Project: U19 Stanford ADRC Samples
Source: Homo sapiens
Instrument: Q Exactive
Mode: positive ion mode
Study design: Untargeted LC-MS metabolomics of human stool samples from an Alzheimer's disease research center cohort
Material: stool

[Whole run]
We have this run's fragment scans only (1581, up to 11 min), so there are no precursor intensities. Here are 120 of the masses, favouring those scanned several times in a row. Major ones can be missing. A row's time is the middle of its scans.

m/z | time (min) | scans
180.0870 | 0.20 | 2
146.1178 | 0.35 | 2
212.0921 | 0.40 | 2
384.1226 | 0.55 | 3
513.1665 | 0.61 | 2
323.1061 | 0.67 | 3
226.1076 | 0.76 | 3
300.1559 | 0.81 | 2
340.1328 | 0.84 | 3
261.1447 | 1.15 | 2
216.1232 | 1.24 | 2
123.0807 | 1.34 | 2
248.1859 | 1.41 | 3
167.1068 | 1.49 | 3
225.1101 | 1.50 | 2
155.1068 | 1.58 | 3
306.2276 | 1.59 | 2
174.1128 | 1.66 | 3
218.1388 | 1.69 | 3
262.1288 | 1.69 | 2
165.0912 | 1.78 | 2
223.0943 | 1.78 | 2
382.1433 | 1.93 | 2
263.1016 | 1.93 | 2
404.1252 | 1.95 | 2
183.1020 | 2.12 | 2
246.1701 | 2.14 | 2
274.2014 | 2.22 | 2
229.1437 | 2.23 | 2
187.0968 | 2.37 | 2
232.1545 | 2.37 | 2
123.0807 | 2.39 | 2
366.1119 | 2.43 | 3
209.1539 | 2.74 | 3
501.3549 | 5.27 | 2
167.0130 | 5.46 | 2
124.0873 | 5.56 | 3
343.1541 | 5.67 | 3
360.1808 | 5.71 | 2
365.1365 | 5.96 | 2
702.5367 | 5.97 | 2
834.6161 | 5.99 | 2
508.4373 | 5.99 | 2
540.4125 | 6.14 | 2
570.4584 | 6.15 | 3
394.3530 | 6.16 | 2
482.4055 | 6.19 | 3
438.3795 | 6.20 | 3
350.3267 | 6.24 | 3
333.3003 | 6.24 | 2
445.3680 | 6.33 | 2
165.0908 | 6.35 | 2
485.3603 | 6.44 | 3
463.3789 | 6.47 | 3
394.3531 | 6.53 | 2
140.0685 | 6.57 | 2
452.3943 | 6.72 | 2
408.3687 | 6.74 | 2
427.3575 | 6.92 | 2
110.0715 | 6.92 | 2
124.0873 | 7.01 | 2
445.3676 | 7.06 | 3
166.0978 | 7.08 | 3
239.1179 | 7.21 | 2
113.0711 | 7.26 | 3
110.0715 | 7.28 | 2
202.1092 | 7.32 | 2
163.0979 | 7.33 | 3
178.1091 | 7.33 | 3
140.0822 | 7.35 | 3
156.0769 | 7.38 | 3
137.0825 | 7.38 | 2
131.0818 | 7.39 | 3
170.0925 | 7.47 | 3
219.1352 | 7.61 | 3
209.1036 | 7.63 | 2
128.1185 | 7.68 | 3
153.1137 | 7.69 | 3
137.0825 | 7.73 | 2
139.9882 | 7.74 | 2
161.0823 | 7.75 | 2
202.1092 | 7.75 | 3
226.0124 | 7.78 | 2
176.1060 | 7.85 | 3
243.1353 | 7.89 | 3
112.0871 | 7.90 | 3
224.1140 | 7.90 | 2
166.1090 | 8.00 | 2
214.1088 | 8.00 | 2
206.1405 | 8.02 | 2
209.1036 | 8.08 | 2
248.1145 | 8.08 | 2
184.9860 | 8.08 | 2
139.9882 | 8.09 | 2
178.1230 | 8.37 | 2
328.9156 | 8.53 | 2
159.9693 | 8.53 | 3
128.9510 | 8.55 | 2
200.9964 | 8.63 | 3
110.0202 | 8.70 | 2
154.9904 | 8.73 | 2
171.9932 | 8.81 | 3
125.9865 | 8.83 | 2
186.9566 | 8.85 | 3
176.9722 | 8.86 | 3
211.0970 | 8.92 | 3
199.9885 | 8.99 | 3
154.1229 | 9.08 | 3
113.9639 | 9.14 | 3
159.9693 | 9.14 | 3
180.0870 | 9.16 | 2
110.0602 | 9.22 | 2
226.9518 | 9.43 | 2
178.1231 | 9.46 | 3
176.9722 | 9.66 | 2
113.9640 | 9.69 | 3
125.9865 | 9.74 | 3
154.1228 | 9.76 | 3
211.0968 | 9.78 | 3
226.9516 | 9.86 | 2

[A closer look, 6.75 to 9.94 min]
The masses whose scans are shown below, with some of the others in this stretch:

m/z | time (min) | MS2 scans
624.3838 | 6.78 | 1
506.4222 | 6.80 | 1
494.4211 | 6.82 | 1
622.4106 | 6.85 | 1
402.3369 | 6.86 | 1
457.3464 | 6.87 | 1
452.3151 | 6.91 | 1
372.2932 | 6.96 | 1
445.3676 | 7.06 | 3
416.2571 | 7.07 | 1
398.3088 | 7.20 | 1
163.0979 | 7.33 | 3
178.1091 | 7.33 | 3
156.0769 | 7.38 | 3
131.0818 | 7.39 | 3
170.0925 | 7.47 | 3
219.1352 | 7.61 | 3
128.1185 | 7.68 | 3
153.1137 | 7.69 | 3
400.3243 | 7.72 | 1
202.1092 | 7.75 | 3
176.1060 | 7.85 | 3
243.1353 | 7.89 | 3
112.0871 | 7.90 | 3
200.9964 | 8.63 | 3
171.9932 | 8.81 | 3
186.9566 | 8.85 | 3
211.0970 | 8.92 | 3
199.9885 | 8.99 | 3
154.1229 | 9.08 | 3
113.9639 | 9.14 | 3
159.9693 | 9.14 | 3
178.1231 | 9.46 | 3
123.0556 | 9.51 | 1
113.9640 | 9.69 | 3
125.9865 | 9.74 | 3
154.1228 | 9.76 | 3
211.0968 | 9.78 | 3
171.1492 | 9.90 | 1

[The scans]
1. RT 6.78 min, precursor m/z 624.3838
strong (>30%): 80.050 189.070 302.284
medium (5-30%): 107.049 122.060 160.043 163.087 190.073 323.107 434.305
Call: By mass alone: 122.060 C7H8NO+, 107.049 C7H7O+, 80.050 C5H6N+. No formula scored well. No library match.

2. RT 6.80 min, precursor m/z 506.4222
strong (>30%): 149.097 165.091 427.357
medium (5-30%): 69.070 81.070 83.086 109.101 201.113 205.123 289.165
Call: Ion formula probably C31H56NO4+.

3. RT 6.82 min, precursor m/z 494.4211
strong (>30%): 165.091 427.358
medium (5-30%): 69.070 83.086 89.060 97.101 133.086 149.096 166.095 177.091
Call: C30H56NO4+; most likely C30H52O4 as [M+NH4]+. No structure assigned. Likely class: Prenol lipids.

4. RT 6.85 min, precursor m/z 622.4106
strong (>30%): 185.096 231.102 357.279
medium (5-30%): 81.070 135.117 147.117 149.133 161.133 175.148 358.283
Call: C38H56NO6+; most likely C38H52O6 as [M+NH4]+. No structure assigned. Likely class: Steroids and steroid derivatives.
Possible structures for C38H52O6 [M+NH4]+ (probability):
- COc1ccc2cc(C(C)C(=O)OC3CCC4(C)C(C3)CC(O)C3C4CCC4(C)C(C(C)CCC(=O)O)CCC34)ccc2c1 (in silico) (0.09)
- COc1ccc2cc(C(C)C(=O)OC3CCC4(C)C(CCC5C4CC(O)C4(C)C(C(C)CCC(=O)O)CCC54)C3)ccc2c1 (in silico) (0.03)
- not listed (0.88)

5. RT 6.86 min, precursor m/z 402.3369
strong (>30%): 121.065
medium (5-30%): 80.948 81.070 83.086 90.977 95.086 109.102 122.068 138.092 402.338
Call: C26H44NO2+; most likely C26H43NO2 as [M+H]+. No structure assigned. Likely class: Phenols.

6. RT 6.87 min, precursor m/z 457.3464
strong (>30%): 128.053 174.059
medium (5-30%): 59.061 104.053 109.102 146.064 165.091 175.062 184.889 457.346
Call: By mass alone: 109.102 C8H13+, 59.061 C2H7N2+. Candidate ion formulas, none certain: C25H49N2O3S+ 0.64. If right, neutral C25H48N2O3S, [M+H]+. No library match.

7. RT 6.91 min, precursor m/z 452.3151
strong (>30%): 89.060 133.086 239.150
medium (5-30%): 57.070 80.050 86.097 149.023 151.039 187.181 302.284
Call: By mass alone: 133.086 C6H13O3+, 89.060 C4H9O2+, 86.097 C5H12N+, 80.050 C5H6N+, 57.070 C4H9+. Commonly read as 133.086 (polyethylene glycol unit), 89.060 (polyethylene glycol unit), 86.097 (leucine or isoleucine immonium), though other structures fit. Candidate ion formulas, none certain: C22H47NO6P+ 0.31. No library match.

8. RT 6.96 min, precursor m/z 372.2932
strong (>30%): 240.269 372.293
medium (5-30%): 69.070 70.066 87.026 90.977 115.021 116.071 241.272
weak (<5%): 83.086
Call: By mass alone: 116.071 C5H10NO2+, 70.066 C4H8N+, 69.070 C5H9+. Candidate ion formulas, none certain: C21H42NO2S+ 0.85. If right, neutral C21H41NO2S, [M+H]+. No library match.

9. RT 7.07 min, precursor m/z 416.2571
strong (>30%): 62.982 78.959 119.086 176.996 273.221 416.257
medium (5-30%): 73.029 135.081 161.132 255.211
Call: By mass alone: 161.132 C12H17+, 135.081 C9H11O+, 119.086 C9H11+, 73.029 C3H5O2+. No formula scored well. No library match.

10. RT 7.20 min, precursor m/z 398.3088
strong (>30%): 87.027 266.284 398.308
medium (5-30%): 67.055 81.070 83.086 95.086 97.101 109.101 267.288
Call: By mass alone: 109.101 C8H13+, 97.101 C7H13+, 95.086 C7H11+, 83.086 C6H11+, 67.055 C5H7+. Candidate ion formulas, none certain: C23H44NO2S+ 0.17. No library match.

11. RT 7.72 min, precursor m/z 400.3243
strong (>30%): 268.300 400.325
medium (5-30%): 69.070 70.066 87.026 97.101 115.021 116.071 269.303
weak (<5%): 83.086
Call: By mass alone: 116.071 C5H10NO2+, 97.101 C7H13+, 70.066 C4H8N+, 69.070 C5H9+. Candidate ion formulas, none certain: C23H46NO2S+ 0.87. If right, neutral C23H45NO2S, [M+H]+. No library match.

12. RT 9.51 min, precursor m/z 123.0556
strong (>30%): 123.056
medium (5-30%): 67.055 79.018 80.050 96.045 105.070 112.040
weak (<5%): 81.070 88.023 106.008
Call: C6H7N2O+; most likely C6H6N2O as [M+H]+. No structure assigned.
Possible structures for C6H6N2O [M+H]+ (probability):
- Nicotinamide, NC(=O)c1cccnc1 (0.32)
- Isonicotinamide, NC(=O)c1ccncc1 (0.04)
- 3-amino-4-iminocyclohexa-2,5-dien-1-one, N=C1C=CC(=O)C=C1N (0.03)
- not listed (0.61)

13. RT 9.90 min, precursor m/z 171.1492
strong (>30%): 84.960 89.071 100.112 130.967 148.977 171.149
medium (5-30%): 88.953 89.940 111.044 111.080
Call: Ion formula probably C9H19N2O+.

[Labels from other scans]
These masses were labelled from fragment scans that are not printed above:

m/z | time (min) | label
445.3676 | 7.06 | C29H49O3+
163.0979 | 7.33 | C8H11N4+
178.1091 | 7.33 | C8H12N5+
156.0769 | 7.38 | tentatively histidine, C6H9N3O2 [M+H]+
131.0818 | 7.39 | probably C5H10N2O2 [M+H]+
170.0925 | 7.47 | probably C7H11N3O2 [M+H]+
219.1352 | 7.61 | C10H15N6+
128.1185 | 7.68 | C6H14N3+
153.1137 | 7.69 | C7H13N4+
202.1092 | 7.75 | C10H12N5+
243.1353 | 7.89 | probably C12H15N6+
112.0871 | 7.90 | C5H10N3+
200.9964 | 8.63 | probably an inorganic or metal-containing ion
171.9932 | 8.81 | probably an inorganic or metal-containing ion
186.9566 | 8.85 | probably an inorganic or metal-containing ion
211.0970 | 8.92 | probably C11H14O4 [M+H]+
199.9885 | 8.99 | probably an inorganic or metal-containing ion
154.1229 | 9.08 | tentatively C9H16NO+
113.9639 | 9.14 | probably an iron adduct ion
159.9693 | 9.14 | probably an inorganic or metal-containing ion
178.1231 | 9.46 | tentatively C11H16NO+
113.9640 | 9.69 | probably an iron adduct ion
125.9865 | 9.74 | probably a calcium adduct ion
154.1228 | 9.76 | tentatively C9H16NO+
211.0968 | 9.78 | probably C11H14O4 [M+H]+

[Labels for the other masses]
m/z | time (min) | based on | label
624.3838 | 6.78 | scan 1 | unknown
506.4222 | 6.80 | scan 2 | tentatively C31H56NO4+
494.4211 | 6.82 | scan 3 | probably C30H52O4 [M+NH4]+
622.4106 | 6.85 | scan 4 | probably C38H52O6 [M+NH4]+
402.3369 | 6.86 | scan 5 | probably C26H43NO2 [M+H]+
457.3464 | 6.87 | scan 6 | unknown
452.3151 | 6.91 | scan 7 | unknown
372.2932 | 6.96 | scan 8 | unknown
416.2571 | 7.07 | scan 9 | unknown
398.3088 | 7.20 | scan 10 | unknown
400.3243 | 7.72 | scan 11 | unknown
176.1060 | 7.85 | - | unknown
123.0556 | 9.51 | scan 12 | probably C6H6N2O [M+H]+
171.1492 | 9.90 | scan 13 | tentatively C9H19N2O+